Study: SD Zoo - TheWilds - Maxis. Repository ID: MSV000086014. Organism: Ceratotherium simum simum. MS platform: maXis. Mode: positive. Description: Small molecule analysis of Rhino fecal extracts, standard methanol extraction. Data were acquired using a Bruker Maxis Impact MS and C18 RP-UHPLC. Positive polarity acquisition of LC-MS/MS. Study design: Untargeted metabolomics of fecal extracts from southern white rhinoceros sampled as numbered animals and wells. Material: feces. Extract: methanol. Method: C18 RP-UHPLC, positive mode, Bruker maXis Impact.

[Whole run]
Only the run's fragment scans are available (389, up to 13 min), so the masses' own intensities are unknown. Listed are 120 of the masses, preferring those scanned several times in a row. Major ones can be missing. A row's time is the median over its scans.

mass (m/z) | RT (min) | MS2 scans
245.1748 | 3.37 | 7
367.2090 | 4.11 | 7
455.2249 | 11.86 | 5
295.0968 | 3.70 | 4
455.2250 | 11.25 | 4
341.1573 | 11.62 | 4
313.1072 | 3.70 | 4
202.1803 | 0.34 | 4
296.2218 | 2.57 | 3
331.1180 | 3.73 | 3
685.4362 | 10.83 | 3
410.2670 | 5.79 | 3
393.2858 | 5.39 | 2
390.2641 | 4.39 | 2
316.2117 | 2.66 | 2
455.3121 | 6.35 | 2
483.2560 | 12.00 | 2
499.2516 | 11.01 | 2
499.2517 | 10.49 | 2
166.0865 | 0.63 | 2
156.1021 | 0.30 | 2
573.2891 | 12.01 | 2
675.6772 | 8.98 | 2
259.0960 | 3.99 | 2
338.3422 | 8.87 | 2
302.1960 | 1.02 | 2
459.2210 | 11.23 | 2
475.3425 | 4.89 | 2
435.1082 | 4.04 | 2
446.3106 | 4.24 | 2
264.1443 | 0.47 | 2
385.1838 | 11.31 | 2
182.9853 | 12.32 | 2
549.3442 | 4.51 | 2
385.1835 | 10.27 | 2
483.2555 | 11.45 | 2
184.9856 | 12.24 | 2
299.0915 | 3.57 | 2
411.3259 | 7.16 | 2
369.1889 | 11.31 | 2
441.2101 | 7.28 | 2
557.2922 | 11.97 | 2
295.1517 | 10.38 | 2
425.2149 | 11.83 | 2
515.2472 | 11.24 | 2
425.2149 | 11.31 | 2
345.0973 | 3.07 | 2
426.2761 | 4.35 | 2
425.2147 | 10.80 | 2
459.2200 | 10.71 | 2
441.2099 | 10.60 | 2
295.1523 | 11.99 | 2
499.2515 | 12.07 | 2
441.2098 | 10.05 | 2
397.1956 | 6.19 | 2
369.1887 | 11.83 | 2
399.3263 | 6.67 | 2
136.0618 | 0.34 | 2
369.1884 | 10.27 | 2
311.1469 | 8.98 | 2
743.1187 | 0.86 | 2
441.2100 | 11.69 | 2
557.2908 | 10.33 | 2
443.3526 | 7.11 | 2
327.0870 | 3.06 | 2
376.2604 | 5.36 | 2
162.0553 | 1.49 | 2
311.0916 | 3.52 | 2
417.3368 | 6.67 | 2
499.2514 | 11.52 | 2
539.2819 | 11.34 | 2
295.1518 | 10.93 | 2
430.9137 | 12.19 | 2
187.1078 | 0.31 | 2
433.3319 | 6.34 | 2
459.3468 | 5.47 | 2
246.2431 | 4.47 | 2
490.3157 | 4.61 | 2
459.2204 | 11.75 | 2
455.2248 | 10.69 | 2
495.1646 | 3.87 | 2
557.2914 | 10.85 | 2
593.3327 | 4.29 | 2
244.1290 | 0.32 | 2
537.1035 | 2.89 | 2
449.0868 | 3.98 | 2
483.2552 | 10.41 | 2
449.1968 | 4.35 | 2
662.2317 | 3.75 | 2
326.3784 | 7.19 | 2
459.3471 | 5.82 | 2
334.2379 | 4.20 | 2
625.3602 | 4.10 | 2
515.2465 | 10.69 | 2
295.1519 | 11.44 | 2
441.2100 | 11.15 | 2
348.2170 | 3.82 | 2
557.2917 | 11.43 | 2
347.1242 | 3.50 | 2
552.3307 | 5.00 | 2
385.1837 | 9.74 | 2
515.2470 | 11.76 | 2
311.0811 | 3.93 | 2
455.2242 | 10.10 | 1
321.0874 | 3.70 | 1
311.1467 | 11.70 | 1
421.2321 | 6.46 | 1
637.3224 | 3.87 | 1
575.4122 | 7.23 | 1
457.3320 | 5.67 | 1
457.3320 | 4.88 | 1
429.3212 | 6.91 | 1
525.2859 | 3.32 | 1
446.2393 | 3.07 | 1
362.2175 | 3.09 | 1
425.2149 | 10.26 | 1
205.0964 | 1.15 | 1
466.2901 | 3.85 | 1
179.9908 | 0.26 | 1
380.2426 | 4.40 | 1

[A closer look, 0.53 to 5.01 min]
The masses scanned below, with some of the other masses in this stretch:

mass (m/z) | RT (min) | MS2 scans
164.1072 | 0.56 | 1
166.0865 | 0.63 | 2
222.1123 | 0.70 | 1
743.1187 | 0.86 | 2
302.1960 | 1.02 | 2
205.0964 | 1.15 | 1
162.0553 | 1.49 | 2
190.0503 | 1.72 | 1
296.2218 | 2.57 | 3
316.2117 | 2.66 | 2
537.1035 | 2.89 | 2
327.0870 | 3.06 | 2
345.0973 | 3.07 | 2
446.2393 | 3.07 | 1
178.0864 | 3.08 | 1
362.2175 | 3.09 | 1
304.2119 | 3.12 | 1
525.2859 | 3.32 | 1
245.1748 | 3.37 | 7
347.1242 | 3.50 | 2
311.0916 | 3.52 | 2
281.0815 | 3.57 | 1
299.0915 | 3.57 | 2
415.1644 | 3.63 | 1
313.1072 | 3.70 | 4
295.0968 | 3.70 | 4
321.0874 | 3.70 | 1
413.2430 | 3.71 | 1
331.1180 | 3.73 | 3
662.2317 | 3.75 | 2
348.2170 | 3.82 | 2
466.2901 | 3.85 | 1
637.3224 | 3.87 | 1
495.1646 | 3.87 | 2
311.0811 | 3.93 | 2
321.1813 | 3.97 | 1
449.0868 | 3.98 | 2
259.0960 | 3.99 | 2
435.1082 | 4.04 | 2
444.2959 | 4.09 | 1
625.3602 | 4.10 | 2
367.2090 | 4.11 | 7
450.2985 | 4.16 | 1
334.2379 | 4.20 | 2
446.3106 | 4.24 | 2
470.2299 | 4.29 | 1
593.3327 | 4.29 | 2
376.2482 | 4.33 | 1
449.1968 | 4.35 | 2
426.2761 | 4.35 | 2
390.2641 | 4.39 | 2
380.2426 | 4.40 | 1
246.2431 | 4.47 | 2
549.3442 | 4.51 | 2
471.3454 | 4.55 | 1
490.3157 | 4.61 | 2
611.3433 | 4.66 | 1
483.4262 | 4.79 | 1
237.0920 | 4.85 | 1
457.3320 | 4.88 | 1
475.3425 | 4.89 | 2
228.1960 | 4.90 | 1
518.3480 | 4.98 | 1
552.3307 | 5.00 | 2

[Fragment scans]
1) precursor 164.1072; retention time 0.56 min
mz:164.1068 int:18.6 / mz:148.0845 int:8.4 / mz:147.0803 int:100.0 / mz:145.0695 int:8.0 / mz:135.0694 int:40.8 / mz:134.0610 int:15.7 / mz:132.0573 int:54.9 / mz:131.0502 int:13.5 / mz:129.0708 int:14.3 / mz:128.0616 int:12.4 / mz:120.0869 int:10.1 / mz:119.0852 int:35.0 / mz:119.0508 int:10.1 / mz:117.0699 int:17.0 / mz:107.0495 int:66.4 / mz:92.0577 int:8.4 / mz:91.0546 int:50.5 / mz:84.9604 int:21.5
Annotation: Ion formula C10H14NO+; adduct and structure open. (p = 1.00).
Peak formulas, by exact mass: m/z 91.0546 C7H7+ loss of C3H7NO | m/z 107.0495 C7H7O+ loss of C3H7N | m/z 117.0699 C9H9+ loss of CH5NO | m/z 119.0852 C9H11+ loss of CH3NO | m/z 128.0616 C10H8+• | m/z 129.0708 C10H9+ loss of H2O + NH3 | m/z 132.0573 C9H8O+• | m/z 147.0803 C10H11O+ loss of NH3 | m/z 164.1068 C10H14NO+ precursor

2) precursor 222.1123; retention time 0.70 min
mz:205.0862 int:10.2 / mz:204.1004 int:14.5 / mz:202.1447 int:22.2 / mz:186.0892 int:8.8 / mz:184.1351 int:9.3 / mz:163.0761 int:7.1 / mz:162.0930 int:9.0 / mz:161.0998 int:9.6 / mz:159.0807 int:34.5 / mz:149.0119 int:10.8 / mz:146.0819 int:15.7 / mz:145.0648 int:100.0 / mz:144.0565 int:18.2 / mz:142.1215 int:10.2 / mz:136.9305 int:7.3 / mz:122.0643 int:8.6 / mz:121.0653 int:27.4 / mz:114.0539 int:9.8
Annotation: Ion formula C12H16NO3+; adduct and structure open. (p = 0.98).
Peak formulas, by exact mass: m/z 121.0653 C8H9O+ | m/z 144.0565 C10H8O+• | m/z 145.0648 C10H9O+ loss of C2H7NO2 | m/z 146.0819 C6H12NO3+ loss of C6H4 | m/z 159.0807 C11H11O+ loss of CH5NO2 | m/z 163.0761 C10H11O2+ loss of C2H5NO | m/z 205.0862 C12H13O3+ loss of NH3

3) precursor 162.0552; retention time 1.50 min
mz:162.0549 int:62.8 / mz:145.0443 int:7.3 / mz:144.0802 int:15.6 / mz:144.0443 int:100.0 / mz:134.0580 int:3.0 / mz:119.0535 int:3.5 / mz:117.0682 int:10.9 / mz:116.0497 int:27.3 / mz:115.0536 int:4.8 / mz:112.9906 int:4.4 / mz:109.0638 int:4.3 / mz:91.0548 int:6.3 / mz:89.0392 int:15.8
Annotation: Ion C9H8NO2+, likely [M+H]+ of C9H7NO2; structure open. (p = 0.98).
Peak formulas, by exact mass: m/z 89.0392 C7H5+ loss of C2H3NO2 | m/z 91.0548 C7H7+ loss of C2HNO2 | m/z 116.0497 C8H6N+ loss of CH2O2 | m/z 144.0443 C9H6NO+ loss of H2O | m/z 162.0549 C9H8NO2+ precursor
Chance of each structure for C9H7NO2 [M+H]+: 2,4-Quinolinediol, Oc1cc(O)c2ccccc2n1 (0.21) | 2,8-Quinolinediol, O=c1ccc2cccc(O)c2[nH]1 (0.06) | quinoline-2,6-diol, Oc1ccc2nc(O)ccc2c1 (0.04) | 7-hydroxy-1H-quinolin-2-one, O=c1ccc2ccc(O)cc2[nH]1 (0.04) | not listed (0.65)

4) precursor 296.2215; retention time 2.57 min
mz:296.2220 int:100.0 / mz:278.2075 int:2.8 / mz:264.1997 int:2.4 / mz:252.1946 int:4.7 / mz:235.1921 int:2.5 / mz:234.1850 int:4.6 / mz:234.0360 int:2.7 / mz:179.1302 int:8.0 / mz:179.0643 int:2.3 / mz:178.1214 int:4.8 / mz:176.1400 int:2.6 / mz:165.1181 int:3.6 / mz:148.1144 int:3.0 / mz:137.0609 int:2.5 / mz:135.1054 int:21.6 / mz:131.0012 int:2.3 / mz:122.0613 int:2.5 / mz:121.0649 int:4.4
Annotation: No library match. Candidate ion formulas, none certain: C17H30NO3+ 0.85. If right, neutral C17H29NO3, [M+H]+. Under C17H30NO3+: assigned product ions: 234.1850 C15H24NO+, 137.0609 C8H9O2+, 122.0613 C7H8NO+, 121.0649 C8H9O+.

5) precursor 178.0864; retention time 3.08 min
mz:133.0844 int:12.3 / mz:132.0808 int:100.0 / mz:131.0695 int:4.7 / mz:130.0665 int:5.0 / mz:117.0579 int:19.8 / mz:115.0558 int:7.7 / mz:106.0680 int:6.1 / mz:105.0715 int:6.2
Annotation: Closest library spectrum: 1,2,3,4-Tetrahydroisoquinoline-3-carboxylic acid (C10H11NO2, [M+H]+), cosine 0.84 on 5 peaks; too weak to name it. Candidate ion formulas, none certain: C10H12NO2+ 0.94. If right, neutral C10H11NO2, [M+H]+. Under C10H12NO2+: assigned ions: 132.0808 C9H10N+, 130.0665 C9H8N+. Precursor loses CH2O2 to 132.0808.

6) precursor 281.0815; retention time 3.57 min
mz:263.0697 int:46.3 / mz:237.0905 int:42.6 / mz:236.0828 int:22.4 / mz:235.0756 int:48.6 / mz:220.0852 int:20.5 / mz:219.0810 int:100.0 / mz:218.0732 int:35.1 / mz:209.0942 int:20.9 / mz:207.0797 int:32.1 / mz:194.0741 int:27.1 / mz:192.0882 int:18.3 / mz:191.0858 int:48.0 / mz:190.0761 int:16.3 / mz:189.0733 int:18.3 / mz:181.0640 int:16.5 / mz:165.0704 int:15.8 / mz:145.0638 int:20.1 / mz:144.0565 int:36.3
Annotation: Ion formula C17H13O4+; adduct and structure open. Another ion of the same compound would help confirm this. (p = 0.98).
Peak formulas, by exact mass: m/z 144.0565 C10H8O+• | m/z 165.0704 C13H9+ | m/z 191.0858 C15H11+ loss of C2H2O4 | m/z 194.0741 C14H10O+• | m/z 218.0732 C16H10O+• | m/z 219.0810 C16H11O+ loss of CH2O3 | m/z 235.0756 C16H11O2+ loss of CH2O2 | m/z 236.0828 C16H12O2+•

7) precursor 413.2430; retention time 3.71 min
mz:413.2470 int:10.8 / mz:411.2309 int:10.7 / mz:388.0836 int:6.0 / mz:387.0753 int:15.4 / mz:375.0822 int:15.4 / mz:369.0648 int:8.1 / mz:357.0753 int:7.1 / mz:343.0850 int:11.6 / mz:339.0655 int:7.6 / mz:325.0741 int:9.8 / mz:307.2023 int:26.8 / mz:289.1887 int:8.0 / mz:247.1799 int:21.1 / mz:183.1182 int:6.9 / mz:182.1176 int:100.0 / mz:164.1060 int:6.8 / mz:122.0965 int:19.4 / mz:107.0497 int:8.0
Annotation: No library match. Formula: undetermined. By mass alone: 122.0965 C8H12N+, 107.0497 C7H7O+.

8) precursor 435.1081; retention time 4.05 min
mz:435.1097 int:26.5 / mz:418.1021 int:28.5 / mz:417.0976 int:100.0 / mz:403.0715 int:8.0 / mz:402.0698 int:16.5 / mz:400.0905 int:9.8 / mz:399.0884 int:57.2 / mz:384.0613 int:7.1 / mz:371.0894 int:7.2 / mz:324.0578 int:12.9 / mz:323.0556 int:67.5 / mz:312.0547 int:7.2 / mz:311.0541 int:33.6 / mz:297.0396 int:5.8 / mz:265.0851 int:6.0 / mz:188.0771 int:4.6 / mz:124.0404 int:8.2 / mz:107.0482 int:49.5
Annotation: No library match. Formula: undetermined. Precursor loses H2O to 417.0976, 2 H2O to 399.0884. By mass alone: 124.0404 C6H6NO2+.

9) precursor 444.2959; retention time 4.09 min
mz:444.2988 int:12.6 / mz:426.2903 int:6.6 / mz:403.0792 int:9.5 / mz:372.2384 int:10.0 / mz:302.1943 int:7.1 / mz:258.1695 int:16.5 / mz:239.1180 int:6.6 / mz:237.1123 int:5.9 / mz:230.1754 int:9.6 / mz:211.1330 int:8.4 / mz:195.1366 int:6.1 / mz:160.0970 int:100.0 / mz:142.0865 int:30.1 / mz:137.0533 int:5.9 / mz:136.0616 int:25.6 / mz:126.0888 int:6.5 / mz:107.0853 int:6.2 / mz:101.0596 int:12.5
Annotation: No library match. Candidate ion formulas, none certain: C23H42NO7+ 0.74. Under C23H42NO7+: assigned product ions: 372.2384 C19H34NO6+, 258.1695 C13H24NO4+, 237.1123 C13H17O4+, 230.1754 C12H24NO3+, 211.1330 C12H19O3+, 160.0970 C7H14NO3+, 107.0853 C8H11+, 101.0596 C5H9O2+.

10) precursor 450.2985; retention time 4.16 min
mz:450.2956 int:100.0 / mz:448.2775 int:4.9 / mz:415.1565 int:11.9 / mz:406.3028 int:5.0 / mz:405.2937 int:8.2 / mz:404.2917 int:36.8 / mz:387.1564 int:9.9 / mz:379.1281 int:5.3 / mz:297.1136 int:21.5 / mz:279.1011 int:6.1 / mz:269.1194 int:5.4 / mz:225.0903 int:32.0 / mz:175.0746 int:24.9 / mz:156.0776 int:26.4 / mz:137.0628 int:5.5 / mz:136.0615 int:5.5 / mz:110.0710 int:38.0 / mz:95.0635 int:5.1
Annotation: Best ion formula, uncertain: C24H40N3O5+. This scan alone may not settle the call. (p = 0.78).
Peak formulas, by exact mass: m/z 110.0710 C5H8N3+ | m/z 136.0615 C4H10NO4+ | m/z 156.0776 C6H10N3O2+ | m/z 175.0746 C9H9N3O+• | m/z 225.0903 C13H11N3O+• | m/z 404.2917 C23H38N3O3+ loss of CH2O2 | m/z 450.2956 C24H40N3O5+ precursor

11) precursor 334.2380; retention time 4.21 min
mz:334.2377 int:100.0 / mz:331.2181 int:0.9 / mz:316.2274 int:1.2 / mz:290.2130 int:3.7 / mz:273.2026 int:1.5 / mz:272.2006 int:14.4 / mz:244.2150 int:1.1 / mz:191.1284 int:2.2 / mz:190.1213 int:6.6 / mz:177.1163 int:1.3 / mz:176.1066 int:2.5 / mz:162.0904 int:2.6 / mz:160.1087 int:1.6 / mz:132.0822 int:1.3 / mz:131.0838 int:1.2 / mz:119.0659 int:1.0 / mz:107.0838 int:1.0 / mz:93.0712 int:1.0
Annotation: Ion formula C20H32NO3+; adduct and structure open. This scan alone may not settle the call. (p = 0.97).
Peak formulas, by exact mass: m/z 132.0822 C9H10N+ | m/z 176.1066 C11H14NO+ | m/z 272.2006 C18H26NO+ loss of C2H6O2 | m/z 290.2130 C18H28NO2+ loss of C2H4O | m/z 316.2274 C20H30NO2+ loss of H2O | m/z 334.2377 C20H32NO3+ precursor

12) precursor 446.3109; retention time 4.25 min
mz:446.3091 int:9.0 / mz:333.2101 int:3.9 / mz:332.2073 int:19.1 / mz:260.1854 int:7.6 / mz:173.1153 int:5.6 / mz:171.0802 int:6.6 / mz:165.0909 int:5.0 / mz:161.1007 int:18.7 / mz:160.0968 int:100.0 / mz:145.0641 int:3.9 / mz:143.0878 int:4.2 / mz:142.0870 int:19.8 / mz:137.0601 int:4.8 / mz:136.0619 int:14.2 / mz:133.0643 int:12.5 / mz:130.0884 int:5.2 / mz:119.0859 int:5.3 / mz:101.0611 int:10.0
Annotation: Best ion formula, uncertain: C23H44NO7+. This scan alone may not settle the call. (p = 0.77).
Peak formulas, by exact mass: m/z 119.0859 C9H11+ | m/z 133.0643 C9H9O+ | m/z 137.0601 C8H9O2+ | m/z 142.0870 C7H12NO2+ | m/z 160.0968 C7H14NO3+ | m/z 165.0909 C10H13O2+ | m/z 171.0802 C12H11O+ | m/z 260.1854 C13H26NO4+ | m/z 332.2073 C16H30NO6+ | m/z 446.3091 C23H44NO7+ precursor

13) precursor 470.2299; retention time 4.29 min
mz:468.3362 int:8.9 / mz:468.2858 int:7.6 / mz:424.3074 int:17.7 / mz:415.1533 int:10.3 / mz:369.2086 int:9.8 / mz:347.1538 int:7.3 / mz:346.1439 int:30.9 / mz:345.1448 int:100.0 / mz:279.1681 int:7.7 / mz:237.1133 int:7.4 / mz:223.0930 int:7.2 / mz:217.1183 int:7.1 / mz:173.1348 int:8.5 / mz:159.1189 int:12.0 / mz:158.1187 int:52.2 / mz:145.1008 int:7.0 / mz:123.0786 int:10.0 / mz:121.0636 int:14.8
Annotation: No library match. Formula: undetermined. By mass alone: 158.1187 C8H16NO2+, 145.1008 C11H13+.

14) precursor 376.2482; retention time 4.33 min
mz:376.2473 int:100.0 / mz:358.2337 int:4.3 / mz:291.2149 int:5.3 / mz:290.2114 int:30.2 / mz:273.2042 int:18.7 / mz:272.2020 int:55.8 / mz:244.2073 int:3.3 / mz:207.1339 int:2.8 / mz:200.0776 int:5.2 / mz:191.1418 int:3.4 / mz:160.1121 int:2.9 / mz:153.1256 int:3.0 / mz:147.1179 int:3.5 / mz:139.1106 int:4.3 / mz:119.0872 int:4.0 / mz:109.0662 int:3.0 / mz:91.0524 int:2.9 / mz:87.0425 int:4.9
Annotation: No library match. Formula: undetermined. By mass alone: 160.1121 C11H14N+, 147.1179 C11H15+.

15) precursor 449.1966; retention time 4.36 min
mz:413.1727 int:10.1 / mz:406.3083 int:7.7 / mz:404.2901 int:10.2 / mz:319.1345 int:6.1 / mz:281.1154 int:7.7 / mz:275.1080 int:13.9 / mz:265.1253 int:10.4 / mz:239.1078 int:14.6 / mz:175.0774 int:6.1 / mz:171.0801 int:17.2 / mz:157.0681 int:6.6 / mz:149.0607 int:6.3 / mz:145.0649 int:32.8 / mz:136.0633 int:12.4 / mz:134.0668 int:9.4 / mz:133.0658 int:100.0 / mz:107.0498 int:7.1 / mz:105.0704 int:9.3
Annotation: Ion C27H29O6+, likely [M+H]+ of C27H28O6; structure open. (p = 0.85).
Peak formulas, by exact mass: m/z 105.0704 C8H9+ | m/z 107.0498 C7H7O+ | m/z 133.0658 C9H9O+ | m/z 145.0649 C10H9O+ | m/z 149.0607 C9H9O2+ | m/z 171.0801 C12H11O+ | m/z 239.1078 C16H15O2+ | m/z 275.1080 C19H15O2+ | m/z 319.1345 C21H19O3+

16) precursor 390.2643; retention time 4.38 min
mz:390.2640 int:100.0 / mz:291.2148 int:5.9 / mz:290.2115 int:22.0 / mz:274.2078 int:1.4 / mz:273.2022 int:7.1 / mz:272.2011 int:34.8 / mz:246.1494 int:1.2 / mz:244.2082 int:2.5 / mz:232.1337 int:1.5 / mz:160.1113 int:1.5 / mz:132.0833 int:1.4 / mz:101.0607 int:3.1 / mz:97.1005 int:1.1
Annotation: Best ion formula, uncertain: C23H36NO4+. This scan alone may not settle the call. (p = 0.82).
Peak formulas, by exact mass: m/z 101.0607 C5H9O2+ | m/z 232.1337 C14H18NO2+ | m/z 272.2011 C18H26NO+ | m/z 290.2115 C18H28NO2+ | m/z 390.2640 C23H36NO4+ precursor

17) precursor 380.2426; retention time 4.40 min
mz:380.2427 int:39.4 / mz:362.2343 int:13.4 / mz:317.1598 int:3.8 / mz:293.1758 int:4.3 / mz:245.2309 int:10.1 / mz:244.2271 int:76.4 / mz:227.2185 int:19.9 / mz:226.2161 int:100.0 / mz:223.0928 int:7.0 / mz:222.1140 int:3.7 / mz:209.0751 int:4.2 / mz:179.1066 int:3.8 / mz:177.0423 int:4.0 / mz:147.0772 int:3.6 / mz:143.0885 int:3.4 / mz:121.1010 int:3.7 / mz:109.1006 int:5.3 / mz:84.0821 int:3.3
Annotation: Ion C21H34NO5+, likely [M+H]+ of C21H33NO5; structure open. (p = 0.71).
Peak formulas, by exact mass: m/z 109.1006 C8H13+ | m/z 226.2161 C14H28NO+ | m/z 244.2271 C14H30NO2+ | m/z 293.1758 C17H25O4+ loss of C4H9NO | m/z 362.2343 C21H32NO4+ loss of H2O | m/z 380.2427 C21H34NO5+ precursor

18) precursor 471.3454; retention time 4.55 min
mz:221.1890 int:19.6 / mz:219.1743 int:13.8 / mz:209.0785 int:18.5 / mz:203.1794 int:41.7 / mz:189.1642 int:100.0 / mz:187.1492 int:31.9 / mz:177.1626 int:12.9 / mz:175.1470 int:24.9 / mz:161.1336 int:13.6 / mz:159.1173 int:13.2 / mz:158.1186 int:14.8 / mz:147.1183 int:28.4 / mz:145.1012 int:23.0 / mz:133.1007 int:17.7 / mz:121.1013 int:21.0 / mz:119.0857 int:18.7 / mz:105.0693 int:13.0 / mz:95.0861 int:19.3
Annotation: Ion C30H47O4+, likely [M+H]+ of C30H46O4; structure open. (p = 0.94). Class: Prenol lipids.
Peak formulas, by exact mass: m/z 95.0861 C7H11+ | m/z 105.0693 C8H9+ | m/z 119.0857 C9H11+ | m/z 121.1013 C9H13+ | m/z 133.1007 C10H13+ | m/z 145.1012 C11H13+ | m/z 159.1173 C12H15+ | m/z 161.1336 C12H17+ | m/z 187.1492 C14H19+ | m/z 189.1642 C14H21+ | m/z 203.1794 C15H23+ | m/z 219.1743 C15H23O+

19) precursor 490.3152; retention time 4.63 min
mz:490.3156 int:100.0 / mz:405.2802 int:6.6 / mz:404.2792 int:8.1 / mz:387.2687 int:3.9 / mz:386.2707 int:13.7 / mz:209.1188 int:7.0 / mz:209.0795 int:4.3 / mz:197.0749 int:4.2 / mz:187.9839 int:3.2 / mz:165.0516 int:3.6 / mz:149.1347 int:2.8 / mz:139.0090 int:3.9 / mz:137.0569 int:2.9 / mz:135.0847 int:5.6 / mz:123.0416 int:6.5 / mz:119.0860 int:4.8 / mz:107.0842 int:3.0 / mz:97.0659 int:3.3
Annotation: Best ion formula, uncertain: C26H45NNaO6+. (p = 0.53).
Peak formulas, by exact mass: m/z 97.0659 C6H9O+ | m/z 119.0860 C9H11+ | m/z 137.0569 C6H10NaO2+ | m/z 209.0795 C9H14NaO4+ | m/z 209.1188 C12H17O3+ | m/z 386.2707 C24H36NO3+ | m/z 490.3156 C26H45NNaO6+ precursor
Chance of each structure for C26H45NO6 [M+Na]+: dimethyl 2-(19-hydroxyicosa-5,14-dienoylamino)butanedioate, COC(=O)CC(NC(=O)CCCC=CCCCCCCCC=CCCCC(C)O)C(=O)OC (0.14) | not listed (0.86)

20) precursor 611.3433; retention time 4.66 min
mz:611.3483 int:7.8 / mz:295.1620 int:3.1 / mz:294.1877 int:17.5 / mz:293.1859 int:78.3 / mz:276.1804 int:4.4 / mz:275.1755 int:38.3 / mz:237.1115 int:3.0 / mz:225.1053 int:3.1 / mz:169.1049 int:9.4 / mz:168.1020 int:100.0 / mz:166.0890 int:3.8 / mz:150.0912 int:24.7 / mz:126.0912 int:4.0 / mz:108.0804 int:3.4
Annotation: Best ion formula, uncertain: C33H47N4O7+. This scan alone may not settle the call. (p = 0.80).
Peak formulas, by exact mass: m/z 126.0912 C7H12NO+ | m/z 150.0912 C9H12NO+ | m/z 168.1020 C9H14NO2+ | m/z 275.1755 C16H23N2O2+ | m/z 293.1859 C16H25N2O3+ | m/z 611.3483 C33H47N4O7+ precursor

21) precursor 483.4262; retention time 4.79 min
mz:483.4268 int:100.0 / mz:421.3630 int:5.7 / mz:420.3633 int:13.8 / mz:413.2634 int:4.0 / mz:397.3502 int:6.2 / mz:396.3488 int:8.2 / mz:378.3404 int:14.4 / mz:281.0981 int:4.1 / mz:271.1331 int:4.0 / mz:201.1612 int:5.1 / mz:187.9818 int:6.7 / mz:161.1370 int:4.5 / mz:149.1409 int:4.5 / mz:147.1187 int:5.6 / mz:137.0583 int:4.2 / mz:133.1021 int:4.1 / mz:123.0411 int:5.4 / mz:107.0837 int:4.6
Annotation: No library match. Formula: undetermined. By mass alone: 149.1409 C5H17N4O+, 133.1021 C10H13+.

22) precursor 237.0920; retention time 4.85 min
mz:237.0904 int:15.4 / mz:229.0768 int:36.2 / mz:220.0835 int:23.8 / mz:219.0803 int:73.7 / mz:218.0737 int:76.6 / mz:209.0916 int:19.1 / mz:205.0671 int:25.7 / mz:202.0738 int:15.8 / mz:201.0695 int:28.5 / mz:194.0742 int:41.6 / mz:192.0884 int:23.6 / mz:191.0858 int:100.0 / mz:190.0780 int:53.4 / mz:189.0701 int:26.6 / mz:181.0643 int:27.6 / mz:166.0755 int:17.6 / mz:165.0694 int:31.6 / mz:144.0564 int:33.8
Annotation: Best ion formula, uncertain: C16H13O2+. The call may need more than this one scan. (p = 0.75).
Peak formulas, by exact mass: m/z 165.0694 C13H9+ loss of C3H4O2 | m/z 181.0643 C13H9O+ loss of C3H4O | m/z 189.0701 C15H9+ loss of CH4O2 | m/z 190.0780 C15H10+• | m/z 191.0858 C15H11+ loss of CH2O2 | m/z 201.0695 C16H9+ loss of 2 H2O | m/z 218.0737 C16H10O+• | m/z 219.0803 C16H11O+ loss of H2O | m/z 237.0904 C16H13O2+ precursor

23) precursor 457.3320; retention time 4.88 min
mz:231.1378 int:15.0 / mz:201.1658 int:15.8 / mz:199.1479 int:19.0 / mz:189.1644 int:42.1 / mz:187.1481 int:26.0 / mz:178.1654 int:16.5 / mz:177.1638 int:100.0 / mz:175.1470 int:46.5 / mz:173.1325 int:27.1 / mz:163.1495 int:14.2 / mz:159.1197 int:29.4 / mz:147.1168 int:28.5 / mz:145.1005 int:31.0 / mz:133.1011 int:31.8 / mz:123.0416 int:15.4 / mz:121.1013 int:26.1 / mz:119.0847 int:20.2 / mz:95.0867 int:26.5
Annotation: Ion C29H45O4+, likely [M+H]+ of C29H44O4; structure open. (p = 0.77).
Peak formulas, by exact mass: m/z 95.0867 C7H11+ | m/z 121.1013 C9H13+ | m/z 133.1011 C10H13+ | m/z 147.1168 C11H15+ | m/z 163.1495 C12H19+ | m/z 173.1325 C13H17+ | m/z 177.1638 C13H21+ | m/z 187.1481 C14H19+ | m/z 189.1644 C14H21+ | m/z 199.1479 C15H19+ | m/z 231.1378 C15H19O2+

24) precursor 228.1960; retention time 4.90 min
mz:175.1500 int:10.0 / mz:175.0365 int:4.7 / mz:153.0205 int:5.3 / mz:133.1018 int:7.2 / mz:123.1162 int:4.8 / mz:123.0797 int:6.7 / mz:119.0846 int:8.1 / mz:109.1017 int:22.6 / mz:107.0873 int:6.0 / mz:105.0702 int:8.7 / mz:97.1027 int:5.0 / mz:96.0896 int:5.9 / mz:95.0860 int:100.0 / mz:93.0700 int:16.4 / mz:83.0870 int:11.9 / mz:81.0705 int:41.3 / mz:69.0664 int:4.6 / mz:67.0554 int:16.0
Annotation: Ion formula C13H26NO2+; adduct and structure open. This scan alone may not settle the call. (p = 0.98).
Peak formulas, by exact mass: m/z 81.0705 C6H9+ | m/z 93.0700 C7H9+ | m/z 95.0860 C7H11+ | m/z 105.0702 C8H9+ | m/z 109.1017 C8H13+ | m/z 133.1018 C10H13+

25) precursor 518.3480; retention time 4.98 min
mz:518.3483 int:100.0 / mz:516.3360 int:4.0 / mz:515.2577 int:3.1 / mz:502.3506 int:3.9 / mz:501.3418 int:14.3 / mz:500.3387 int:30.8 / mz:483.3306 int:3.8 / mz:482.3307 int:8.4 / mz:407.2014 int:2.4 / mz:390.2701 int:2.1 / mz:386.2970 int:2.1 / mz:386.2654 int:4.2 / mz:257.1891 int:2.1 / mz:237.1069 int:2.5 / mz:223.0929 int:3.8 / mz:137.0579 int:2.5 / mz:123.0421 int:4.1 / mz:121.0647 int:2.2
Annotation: Best ion formula, uncertain: C30H48NO6+.

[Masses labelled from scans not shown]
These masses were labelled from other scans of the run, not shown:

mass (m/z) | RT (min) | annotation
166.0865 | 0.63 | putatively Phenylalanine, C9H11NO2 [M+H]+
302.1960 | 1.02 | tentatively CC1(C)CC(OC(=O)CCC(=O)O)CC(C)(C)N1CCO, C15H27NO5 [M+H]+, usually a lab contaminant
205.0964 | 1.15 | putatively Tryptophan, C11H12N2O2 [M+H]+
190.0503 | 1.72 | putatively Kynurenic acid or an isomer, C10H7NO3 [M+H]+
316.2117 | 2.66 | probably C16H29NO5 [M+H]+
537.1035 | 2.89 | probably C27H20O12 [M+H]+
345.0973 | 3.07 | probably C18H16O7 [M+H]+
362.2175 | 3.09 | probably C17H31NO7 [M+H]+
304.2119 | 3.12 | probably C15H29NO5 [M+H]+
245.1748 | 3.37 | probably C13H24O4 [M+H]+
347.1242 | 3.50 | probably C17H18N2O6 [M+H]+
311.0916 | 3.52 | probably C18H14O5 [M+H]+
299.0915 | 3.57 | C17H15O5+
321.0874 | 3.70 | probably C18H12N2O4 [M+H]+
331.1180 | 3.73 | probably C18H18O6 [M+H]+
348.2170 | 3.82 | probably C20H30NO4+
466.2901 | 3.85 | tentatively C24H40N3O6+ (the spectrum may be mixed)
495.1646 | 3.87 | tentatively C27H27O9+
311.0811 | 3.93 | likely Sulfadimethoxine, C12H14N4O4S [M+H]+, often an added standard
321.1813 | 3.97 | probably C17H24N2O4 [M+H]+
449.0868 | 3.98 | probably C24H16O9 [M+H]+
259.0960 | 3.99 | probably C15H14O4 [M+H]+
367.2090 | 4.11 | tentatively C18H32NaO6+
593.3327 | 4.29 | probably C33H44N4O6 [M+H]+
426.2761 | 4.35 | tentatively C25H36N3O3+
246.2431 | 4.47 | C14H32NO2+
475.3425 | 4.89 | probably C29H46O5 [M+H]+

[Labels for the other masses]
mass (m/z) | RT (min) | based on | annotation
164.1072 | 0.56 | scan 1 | C10H14NO+
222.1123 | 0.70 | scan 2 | C12H16NO3+
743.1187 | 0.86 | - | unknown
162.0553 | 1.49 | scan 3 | probably C9H7NO2 [M+H]+
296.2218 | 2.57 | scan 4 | unknown
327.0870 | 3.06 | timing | probably [M+H-H2O]+ of the molecule that gives 345.0973 (C18H16O7)
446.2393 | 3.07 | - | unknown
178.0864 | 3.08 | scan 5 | unknown
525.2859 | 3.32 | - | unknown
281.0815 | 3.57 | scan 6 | probably C17H13O4+
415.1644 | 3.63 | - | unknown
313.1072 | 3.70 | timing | probably [M+H-H2O]+ of the molecule that gives 331.1180 (C18H18O6)
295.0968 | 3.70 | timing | probably [M+H-2H2O]+ of the molecule that gives 331.1180 (C18H18O6)
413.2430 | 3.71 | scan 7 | unknown
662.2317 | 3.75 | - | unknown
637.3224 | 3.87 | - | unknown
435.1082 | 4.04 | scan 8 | unknown
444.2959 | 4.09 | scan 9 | unknown
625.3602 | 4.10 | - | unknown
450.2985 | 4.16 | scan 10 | tentatively C24H40N3O5+
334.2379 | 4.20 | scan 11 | probably C20H32NO3+
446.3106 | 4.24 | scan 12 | tentatively C23H44NO7+
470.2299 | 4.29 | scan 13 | unknown
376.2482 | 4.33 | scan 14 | unknown
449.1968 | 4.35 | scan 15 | probably C27H28O6 [M+H]+
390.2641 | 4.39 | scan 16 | tentatively C23H36NO4+
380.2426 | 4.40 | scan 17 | probably C21H33NO5 [M+H]+
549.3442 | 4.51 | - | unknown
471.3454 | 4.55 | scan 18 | probably C30H46O4 [M+H]+
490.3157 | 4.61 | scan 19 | tentatively C26H45NNaO6+
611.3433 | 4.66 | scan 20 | tentatively C33H47N4O7+
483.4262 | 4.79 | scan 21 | unknown
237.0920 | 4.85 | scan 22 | tentatively C16H13O2+
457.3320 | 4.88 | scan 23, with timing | probably [M+H-H2O]+ of the molecule that gives 475.3425 (C29H46O5)
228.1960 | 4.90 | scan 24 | probably C13H26NO2+
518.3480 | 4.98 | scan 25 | tentatively C30H48NO6+
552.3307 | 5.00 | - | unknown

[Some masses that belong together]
- At 3.07 min, 2 masses probably come from one molecule, C18H16O7: 345.0973 [M+H]+ and 327.0870 [M+H-H2O]+.
- At 3.73 min, 3 masses probably come from one molecule, C18H18O6: 331.1180 [M+H]+, 313.1072 [M+H-H2O]+ and 295.0968 [M+H-2H2O]+.
- At 4.89 min, 2 masses probably come from one molecule, C29H46O5: 475.3425 [M+H]+ and 457.3320 [M+H-H2O]+.